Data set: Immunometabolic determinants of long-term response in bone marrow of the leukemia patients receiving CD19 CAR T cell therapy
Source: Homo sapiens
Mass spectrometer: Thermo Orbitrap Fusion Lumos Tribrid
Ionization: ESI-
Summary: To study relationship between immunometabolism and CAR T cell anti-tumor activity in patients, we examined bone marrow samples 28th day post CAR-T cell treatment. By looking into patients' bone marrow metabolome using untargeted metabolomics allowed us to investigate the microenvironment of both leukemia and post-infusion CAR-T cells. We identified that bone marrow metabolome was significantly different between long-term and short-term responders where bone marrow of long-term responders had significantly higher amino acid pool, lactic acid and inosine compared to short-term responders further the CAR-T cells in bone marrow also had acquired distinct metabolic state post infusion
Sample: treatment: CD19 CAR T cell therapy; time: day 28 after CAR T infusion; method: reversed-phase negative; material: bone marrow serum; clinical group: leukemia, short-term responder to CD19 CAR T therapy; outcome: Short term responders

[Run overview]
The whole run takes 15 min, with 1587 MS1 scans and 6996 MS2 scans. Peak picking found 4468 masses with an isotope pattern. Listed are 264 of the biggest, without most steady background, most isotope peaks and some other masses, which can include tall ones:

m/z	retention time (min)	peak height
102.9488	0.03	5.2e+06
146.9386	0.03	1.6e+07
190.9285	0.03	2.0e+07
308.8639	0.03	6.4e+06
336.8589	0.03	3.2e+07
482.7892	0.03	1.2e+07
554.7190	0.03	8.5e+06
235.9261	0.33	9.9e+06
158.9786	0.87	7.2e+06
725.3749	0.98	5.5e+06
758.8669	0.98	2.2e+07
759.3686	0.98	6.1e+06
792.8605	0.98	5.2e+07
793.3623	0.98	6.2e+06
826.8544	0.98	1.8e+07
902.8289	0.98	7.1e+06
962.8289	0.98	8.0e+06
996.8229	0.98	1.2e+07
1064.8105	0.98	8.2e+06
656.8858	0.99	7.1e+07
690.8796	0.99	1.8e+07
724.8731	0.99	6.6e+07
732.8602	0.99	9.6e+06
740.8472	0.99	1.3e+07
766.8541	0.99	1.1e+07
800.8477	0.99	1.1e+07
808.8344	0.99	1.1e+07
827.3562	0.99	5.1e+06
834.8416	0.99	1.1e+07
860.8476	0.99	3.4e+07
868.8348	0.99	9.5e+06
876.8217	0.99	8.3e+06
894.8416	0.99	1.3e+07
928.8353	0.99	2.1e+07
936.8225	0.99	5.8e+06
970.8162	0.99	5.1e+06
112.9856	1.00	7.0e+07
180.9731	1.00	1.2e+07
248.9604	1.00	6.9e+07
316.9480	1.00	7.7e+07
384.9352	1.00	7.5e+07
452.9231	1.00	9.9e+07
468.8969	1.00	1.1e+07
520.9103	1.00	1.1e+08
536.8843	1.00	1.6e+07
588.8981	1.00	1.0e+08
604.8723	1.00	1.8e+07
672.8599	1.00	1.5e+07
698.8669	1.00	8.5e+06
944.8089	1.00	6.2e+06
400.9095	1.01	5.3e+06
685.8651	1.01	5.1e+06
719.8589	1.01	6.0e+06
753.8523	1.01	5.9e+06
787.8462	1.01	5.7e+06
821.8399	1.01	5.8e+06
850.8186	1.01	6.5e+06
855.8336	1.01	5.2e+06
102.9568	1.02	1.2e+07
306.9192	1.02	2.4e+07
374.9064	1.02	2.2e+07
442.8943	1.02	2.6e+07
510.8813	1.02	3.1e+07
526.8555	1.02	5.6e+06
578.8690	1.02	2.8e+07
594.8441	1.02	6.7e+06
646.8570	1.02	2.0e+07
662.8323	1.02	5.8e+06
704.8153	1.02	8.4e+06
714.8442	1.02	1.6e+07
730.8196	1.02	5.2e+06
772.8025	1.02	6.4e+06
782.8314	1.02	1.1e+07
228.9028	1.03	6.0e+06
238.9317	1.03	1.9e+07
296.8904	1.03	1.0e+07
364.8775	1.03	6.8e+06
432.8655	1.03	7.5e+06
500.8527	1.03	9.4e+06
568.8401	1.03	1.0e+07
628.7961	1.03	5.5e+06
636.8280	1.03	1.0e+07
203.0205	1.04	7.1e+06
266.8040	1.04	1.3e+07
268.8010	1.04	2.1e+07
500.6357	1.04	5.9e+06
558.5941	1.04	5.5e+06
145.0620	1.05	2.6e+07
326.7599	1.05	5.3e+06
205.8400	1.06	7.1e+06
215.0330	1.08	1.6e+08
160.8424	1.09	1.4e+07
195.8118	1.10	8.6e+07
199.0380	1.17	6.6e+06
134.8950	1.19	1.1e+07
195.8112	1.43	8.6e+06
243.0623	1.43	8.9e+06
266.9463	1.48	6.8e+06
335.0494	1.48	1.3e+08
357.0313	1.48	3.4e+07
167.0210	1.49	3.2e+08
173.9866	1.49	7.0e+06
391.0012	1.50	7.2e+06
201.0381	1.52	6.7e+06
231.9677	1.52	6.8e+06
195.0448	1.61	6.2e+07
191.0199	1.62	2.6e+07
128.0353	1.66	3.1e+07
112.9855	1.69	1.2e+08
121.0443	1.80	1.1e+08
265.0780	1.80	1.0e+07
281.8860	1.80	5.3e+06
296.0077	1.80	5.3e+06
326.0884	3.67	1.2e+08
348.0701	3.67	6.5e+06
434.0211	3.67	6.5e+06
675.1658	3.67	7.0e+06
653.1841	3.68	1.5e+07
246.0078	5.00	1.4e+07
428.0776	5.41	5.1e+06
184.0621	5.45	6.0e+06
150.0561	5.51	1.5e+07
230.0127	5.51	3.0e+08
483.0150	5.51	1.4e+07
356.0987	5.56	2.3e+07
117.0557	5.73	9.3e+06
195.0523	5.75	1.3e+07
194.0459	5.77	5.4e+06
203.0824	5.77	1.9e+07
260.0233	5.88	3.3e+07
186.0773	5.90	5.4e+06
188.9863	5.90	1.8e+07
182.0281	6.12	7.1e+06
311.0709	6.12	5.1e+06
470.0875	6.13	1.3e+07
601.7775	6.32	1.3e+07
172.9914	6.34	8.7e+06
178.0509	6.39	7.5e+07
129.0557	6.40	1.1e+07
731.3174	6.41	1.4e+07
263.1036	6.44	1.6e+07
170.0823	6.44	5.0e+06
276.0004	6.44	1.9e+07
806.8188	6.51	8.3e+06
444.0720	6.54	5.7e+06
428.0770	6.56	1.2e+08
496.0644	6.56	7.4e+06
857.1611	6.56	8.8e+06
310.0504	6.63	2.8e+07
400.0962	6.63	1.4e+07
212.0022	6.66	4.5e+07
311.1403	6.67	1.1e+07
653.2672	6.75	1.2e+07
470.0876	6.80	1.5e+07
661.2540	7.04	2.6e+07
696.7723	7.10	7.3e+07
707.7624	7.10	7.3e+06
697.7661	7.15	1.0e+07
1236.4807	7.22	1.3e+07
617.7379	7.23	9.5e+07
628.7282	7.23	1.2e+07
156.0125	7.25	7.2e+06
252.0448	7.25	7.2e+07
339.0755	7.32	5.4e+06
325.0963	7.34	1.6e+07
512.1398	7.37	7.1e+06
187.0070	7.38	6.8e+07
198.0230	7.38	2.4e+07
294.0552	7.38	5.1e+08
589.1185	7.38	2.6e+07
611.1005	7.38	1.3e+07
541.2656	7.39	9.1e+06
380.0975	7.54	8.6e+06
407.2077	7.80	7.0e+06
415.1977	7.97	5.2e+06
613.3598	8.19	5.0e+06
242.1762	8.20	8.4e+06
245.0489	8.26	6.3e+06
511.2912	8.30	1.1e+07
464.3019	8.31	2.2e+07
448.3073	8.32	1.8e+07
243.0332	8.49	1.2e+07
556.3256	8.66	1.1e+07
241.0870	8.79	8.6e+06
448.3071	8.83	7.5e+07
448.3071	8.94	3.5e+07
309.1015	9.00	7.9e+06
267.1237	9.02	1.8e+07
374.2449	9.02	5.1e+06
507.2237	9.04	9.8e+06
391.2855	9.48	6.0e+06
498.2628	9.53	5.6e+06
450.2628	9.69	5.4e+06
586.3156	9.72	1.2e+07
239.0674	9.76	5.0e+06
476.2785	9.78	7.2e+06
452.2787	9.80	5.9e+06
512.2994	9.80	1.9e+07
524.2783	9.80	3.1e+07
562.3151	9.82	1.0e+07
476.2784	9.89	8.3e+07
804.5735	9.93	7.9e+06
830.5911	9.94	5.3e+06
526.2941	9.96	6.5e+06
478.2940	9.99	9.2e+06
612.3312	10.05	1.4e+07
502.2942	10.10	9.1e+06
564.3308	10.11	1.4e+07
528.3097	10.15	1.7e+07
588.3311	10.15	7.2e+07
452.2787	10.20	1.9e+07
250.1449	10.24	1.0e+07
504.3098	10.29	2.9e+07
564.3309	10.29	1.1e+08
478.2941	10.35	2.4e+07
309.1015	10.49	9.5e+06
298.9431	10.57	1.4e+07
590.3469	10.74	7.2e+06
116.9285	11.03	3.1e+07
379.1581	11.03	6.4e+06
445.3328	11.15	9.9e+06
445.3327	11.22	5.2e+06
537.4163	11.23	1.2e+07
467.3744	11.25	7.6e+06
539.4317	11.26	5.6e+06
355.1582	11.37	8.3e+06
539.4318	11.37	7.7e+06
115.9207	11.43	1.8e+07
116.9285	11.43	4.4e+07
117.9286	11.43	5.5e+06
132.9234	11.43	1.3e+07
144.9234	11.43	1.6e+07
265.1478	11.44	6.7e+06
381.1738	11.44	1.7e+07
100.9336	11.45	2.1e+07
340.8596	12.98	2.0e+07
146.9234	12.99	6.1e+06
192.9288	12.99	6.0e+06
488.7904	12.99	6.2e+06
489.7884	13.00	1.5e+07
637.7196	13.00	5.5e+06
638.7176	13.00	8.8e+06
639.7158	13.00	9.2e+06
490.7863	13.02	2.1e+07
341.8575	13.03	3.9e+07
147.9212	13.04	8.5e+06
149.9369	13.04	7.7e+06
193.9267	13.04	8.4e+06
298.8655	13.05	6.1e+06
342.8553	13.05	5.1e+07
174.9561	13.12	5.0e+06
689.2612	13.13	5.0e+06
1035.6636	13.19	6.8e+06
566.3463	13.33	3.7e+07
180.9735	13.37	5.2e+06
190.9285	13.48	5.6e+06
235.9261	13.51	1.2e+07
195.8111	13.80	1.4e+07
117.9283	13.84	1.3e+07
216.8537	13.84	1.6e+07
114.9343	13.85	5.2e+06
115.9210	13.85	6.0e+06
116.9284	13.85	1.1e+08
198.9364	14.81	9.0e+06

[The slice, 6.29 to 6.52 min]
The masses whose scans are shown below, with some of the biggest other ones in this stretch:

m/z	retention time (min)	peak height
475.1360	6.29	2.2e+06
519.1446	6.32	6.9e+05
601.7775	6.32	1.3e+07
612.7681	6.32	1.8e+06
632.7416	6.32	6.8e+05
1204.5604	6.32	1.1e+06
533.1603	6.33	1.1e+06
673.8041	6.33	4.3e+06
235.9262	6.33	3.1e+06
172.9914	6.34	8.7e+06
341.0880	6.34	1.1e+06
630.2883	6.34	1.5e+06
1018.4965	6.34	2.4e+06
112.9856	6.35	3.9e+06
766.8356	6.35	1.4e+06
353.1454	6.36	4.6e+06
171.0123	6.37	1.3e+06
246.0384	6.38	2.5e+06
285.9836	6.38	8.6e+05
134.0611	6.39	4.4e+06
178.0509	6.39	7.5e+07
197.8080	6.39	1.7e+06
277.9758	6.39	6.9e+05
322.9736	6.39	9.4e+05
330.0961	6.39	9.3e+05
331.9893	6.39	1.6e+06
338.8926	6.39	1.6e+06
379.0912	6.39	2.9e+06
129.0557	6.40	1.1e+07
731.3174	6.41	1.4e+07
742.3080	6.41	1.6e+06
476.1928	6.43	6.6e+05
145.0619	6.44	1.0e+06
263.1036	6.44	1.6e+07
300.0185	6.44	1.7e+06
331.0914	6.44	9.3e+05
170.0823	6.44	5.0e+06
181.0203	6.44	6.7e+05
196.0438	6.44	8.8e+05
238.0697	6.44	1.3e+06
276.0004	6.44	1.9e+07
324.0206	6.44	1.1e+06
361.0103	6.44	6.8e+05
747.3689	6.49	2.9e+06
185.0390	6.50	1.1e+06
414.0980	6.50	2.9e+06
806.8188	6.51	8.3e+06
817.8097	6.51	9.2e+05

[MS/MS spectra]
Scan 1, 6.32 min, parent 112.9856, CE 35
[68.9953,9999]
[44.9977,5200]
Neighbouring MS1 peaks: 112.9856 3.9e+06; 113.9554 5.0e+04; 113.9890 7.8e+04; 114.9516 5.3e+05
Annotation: [M-H]- of C2HF3O2, probably Trifluoroacetic acid, O=C(O)C(F)(F)F. Confidence 0.81. Likely class: Carboxylic acids and derivatives.
Candidates for C2HF3O2 [M-H]-, with the chance of each: Trifluoroacetic acid, O=C(O)C(F)(F)F (81%); none of these (19%)
Peaks: 68.9953: CF3- loss of CO2

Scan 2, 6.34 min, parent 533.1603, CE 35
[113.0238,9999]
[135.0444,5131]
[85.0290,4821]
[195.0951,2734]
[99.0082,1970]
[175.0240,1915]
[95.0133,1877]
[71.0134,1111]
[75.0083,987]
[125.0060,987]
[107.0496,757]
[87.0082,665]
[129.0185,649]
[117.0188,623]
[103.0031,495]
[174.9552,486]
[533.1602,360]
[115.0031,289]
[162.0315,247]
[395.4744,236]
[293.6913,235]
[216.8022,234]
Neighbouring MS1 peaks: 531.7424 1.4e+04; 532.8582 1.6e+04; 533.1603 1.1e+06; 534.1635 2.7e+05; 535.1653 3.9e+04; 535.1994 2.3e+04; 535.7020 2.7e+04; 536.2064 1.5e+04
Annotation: Ion formula probably C25H29N2O9S-. Confidence 0.50.
Peaks: 71.0134: C3H3O2-; 75.0083: C2H3O3-; 85.0290: C4H5O2-; 87.0082: C3H3O3-; 95.0133: C5H3O2-; 99.0082: C4H3O3-; 103.0031: C3H3O4-; 107.0496: C7H7O-; 113.0238: C5H5O3-; 117.0188: C4H5O4-; 125.0060: C6H5OS-; 129.0185: C5H5O4-; 135.0444: C8H7O2-; 175.0240: C6H7O6-; 195.0951: C10H15N2S-; 533.1602: precursor

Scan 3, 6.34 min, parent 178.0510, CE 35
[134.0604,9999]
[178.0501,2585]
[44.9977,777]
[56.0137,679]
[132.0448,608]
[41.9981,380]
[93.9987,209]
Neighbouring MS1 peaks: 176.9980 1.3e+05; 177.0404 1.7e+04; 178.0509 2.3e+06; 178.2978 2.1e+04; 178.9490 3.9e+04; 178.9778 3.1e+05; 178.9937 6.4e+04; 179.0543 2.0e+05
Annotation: Composition C9H8NO3-; not identified further. Confidence 1.00.
Peaks: 44.9977: CHO2-; 56.0137: C2H2NO-; 132.0448: C8H6NO- loss of CH2O2; 134.0604: C8H8NO- loss of CO2; 178.0501: precursor

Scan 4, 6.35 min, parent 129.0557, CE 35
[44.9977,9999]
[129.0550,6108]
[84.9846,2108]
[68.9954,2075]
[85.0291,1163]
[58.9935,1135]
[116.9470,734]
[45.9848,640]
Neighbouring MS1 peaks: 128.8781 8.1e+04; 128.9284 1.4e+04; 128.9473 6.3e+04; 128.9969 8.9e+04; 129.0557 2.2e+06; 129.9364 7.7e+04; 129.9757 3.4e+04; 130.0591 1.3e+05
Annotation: Composition C6H9O3-; not identified further. Confidence 0.99.
Peaks: 44.9977: CHO2- loss of C5H8O; 85.0291: C4H5O2- loss of C2H4O; 129.0550: precursor

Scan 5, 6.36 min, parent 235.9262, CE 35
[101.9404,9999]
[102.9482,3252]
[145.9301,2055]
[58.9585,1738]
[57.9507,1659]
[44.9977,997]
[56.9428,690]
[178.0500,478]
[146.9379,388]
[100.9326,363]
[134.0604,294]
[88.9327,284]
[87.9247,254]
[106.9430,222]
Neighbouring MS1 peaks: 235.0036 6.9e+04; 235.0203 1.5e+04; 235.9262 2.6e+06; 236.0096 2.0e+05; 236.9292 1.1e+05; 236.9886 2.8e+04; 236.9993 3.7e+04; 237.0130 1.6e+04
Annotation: Likely inorganic or metal-containing ion. Confidence 0.80.

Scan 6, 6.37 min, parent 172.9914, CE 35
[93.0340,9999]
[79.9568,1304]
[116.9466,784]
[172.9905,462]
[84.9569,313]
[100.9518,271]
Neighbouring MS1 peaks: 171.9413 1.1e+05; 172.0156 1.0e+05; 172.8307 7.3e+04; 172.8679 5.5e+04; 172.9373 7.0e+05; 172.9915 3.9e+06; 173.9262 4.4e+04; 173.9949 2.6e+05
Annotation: [M-H]- of C6H6O4S, probably Phenylsulfate, O=S(=O)(O)Oc1ccccc1. Confidence 0.82. Likely class: Organic sulfuric acids and derivatives.
Candidates for C6H6O4S [M-H]-, with the chance of each: Phenylsulfate, O=S(=O)(O)Oc1ccccc1 (82%); none of these (18%)
Peaks: 93.0340: C6H5O- (*Oc1ccccc1); 172.9905: precursor

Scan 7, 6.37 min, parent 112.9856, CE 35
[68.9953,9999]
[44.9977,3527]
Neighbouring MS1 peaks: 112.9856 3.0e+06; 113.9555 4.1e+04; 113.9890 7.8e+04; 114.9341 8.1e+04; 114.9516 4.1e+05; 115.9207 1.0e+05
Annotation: [M-H]- of C2HF3O2, probably Trifluoroacetic acid, O=C(O)C(F)(F)F. Confidence 0.81. Likely class: Carboxylic acids and derivatives.
Candidates for C2HF3O2 [M-H]-, with the chance of each: Trifluoroacetic acid, O=C(O)C(F)(F)F (81%); none of these (19%)
Peaks: 68.9953: CF3- loss of CO2

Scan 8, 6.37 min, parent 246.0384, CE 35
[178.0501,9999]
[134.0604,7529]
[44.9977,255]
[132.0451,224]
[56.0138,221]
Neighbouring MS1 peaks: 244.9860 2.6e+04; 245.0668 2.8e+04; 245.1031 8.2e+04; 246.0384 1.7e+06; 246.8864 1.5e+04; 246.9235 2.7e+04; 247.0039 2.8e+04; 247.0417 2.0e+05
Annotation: Comes out with scan 3, and together they fit one molecule, C9H9NO3, as [M-H]- there and [M-H+HCOONa]- here. The ion is then C10H9NNaO5-.
Peaks: 134.0604: C8H8NO-; 178.0501: C9H8NO3- loss of CHNaO2

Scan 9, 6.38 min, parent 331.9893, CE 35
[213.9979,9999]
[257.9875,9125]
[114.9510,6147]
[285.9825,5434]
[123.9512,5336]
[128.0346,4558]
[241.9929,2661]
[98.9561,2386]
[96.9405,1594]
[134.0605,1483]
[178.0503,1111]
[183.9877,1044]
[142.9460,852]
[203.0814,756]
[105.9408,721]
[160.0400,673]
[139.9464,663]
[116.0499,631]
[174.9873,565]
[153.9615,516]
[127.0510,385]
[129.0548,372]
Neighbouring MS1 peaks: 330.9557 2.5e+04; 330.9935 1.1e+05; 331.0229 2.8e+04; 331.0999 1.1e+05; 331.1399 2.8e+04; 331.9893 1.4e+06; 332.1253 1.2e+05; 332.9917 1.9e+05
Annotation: Ion formula probably C10H6NO12-. Confidence 0.57.
Peaks: 174.9873: C5H3O7-; 213.9979: C7H4NO7-

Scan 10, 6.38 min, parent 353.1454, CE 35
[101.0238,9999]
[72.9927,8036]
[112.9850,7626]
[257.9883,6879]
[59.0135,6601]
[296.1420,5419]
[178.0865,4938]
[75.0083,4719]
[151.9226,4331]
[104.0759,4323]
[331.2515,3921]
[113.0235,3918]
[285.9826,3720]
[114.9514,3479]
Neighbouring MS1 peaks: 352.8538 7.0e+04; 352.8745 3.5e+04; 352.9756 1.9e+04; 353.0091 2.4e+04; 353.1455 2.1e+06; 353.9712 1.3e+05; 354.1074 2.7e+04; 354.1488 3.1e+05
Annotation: Ion formula probably C14H25O10-. Much of the strong signal is not assigned to this ion.

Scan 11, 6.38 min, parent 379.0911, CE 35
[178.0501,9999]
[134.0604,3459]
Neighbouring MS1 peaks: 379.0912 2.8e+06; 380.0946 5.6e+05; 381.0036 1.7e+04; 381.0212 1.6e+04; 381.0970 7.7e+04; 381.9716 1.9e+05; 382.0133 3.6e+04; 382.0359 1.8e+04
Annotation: Appears at about the same time as scan 8, and the two masses fit one molecule, C9H9NO3, as [M-H+HCOONa]- there and [2M+Na-2H]- here. Going by this scan only: C18H14F3N2O4-; most likely C18H15F3N2O4 as [M-H]-. No structure assigned. Confidence 0.99. Likely class: Benzene and substituted derivatives.
Peaks: 134.0604: C8H8NO-; 178.0501: C9H8NO3-

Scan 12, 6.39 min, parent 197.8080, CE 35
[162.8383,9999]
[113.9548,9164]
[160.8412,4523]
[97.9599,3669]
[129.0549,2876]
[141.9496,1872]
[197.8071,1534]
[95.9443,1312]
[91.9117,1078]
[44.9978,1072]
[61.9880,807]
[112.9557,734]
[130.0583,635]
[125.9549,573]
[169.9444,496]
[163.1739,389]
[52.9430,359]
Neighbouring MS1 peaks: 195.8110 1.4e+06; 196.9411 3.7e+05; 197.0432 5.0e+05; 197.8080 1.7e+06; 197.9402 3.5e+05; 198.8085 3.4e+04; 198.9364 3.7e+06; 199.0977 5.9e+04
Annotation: Likely inorganic or metal-containing ion. Confidence 0.80.

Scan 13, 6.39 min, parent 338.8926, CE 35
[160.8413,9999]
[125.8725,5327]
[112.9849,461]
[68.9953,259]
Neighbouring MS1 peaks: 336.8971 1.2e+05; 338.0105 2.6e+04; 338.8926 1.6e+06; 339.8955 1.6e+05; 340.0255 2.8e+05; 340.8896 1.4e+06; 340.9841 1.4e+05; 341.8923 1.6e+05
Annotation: Likely inorganic or metal-containing ion. Confidence 0.80.

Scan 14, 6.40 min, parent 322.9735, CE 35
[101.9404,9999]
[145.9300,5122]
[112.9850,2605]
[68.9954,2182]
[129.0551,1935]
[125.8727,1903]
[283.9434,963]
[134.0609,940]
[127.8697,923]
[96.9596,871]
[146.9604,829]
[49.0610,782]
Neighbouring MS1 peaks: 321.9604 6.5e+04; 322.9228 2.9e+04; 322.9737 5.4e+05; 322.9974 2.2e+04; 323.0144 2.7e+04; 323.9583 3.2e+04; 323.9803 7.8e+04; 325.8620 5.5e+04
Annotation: Likely inorganic or metal-containing ion. Confidence 0.65.

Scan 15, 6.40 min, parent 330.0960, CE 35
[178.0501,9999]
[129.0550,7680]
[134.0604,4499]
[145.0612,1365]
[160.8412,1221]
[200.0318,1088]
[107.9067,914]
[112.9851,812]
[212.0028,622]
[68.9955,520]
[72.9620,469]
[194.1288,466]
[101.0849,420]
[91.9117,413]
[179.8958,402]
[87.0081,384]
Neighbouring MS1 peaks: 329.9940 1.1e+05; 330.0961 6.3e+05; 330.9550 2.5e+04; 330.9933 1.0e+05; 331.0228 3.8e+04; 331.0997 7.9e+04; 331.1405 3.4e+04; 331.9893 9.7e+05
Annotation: Unassigned.

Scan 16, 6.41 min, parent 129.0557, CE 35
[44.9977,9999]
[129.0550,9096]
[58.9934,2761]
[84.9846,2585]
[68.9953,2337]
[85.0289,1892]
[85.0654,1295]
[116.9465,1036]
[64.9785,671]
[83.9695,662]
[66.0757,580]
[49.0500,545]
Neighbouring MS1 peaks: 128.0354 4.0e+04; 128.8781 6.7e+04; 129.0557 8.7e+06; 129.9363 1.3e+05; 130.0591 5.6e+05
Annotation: Composition C6H9O3-; not identified further. Confidence 0.99.
Peaks: 44.9977: CHO2- loss of C5H8O; 85.0289: C4H5O2- loss of C2H4O; 85.0654: C5H9O- loss of CO2; 129.0550: precursor

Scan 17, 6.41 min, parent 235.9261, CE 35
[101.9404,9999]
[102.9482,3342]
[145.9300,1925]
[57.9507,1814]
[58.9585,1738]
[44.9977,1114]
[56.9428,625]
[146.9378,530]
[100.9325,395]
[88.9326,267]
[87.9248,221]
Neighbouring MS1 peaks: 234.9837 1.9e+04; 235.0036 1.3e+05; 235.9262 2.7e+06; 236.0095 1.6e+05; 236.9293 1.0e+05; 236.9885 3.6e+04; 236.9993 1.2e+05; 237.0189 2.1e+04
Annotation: Likely inorganic or metal-containing ion. Confidence 0.80.

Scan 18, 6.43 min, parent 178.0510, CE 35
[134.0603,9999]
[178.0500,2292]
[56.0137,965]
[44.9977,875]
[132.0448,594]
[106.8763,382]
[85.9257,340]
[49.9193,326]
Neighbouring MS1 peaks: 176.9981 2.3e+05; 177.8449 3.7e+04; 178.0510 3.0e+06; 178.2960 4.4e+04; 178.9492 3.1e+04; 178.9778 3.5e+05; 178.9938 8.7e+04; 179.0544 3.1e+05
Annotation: Comes out with scan 8, and the two masses fit one molecule, C9H9NO3, as [M-H+HCOONa]- there and [M-H]- here. So this ion is probably C9H8NO3-.
Peaks: 44.9977: CHO2-; 56.0137: C2H2NO-; 132.0448: C8H6NO- loss of CH2O2; 134.0603: C8H8NO- loss of CO2; 178.0500: precursor

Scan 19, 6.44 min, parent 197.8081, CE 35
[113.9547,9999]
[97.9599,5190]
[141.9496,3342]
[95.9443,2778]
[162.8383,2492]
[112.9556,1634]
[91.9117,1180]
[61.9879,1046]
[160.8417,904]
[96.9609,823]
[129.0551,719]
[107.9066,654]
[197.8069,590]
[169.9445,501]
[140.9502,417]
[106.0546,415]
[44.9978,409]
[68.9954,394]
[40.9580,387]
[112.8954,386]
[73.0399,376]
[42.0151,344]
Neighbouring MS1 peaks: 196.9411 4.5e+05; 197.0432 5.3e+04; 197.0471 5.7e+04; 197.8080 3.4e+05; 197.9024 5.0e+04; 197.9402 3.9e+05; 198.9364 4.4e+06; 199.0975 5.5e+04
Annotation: Likely inorganic or metal-containing ion. Confidence 0.80. The spectrum may be mixed.

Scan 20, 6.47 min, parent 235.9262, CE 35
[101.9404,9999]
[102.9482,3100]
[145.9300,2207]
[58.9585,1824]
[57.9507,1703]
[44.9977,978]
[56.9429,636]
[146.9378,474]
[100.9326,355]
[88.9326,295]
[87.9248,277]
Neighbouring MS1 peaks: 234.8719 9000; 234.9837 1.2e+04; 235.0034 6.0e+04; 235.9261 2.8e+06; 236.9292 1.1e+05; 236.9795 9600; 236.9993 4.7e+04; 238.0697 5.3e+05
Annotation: Likely inorganic or metal-containing ion. Confidence 0.80.

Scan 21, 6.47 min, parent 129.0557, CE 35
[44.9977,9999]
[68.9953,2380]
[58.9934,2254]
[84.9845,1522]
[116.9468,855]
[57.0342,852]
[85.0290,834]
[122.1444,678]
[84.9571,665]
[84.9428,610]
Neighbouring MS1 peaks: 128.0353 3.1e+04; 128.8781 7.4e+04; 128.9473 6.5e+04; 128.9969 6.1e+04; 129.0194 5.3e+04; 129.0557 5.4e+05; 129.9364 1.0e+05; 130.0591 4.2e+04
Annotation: Composition C6H9O3-; not identified further. Confidence 0.99.
Peaks: 44.9977: CHO2- loss of C5H8O; 57.0342: C3H5O- loss of C3H4O2; 85.0290: C4H5O2- loss of C2H4O

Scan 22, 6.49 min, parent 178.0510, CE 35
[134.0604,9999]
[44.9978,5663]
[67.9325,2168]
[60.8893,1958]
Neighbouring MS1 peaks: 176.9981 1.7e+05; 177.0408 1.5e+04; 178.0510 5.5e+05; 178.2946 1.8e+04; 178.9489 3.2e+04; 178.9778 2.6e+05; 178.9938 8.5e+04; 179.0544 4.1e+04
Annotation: Elutes with scan 8, and the two masses fit one molecule, C9H9NO3, as [M-H+HCOONa]- there and [M-H]- here. So this ion is probably C9H8NO3-.
Peaks: 44.9978: CHO2-; 134.0604: C8H8NO- loss of CO2

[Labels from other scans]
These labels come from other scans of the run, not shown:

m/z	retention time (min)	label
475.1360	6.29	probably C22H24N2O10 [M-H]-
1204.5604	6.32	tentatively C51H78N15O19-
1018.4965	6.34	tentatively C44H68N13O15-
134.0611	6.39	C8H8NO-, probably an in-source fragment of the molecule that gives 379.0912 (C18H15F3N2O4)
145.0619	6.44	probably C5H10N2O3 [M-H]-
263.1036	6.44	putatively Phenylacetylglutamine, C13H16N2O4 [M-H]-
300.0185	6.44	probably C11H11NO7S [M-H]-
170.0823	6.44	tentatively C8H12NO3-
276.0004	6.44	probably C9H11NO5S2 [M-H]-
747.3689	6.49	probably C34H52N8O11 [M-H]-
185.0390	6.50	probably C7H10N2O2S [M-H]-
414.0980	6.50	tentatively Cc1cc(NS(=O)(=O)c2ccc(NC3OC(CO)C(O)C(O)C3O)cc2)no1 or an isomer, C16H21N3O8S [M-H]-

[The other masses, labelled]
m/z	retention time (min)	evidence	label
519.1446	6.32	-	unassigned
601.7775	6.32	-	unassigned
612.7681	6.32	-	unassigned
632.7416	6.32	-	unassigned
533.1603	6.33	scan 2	tentatively C25H29N2O9S-
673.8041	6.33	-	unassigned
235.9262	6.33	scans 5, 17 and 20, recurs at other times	probably an inorganic or metal-containing ion (perhaps background, or a peak's tail)
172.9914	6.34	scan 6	likely Phenylsulfate, C6H6O4S [M-H]-
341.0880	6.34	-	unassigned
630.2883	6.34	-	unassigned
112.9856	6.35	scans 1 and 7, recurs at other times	likely Trifluoroacetic acid, C2HF3O2 [M-H]-, usually a lab contaminant (perhaps background, or a peak's tail)
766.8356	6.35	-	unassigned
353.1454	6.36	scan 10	tentatively C14H25O10- (the spectrum may be mixed)
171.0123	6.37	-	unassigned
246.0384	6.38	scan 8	probably C9H9NO3 [M-H+HCOONa]-
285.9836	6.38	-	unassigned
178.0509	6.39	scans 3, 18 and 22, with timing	probably [M-H]- of the molecule that gives 246.0384 (C9H9NO3)
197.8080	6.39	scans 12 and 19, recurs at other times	probably an inorganic or metal-containing ion (perhaps background, or a peak's tail)
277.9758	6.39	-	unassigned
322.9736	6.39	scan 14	probably an inorganic or metal-containing ion
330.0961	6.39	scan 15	unassigned
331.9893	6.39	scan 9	tentatively C10H6NO12-
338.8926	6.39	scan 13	probably an inorganic or metal-containing ion
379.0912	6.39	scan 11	probably C18H15F3N2O4 [M-H]-
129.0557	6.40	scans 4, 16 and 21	C6H9O3-
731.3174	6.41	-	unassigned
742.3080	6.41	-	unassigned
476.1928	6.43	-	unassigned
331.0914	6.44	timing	probably [M-H+HCOONa]- of the molecule that gives 263.1036 (putatively Phenylacetylglutamine)
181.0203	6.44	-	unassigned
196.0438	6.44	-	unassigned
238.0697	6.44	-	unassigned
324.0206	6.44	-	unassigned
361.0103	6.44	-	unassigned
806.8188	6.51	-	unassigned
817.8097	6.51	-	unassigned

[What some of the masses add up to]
- At 6.38 min, 2 masses probably come from one molecule, C9H9NO3: 246.0384 [M-H+HCOONa]- and 178.0509 [M-H]-.
- At 6.39 min, 2 masses probably come from one molecule, C18H15F3N2O4: 379.0912 [M-H]- and 134.0611 fragment.
- At 6.44 min, 2 masses probably come from one molecule, putatively Phenylacetylglutamine (C13H16N2O4): 263.1036 [M-H]- and 331.0914 [M-H+HCOONa]-.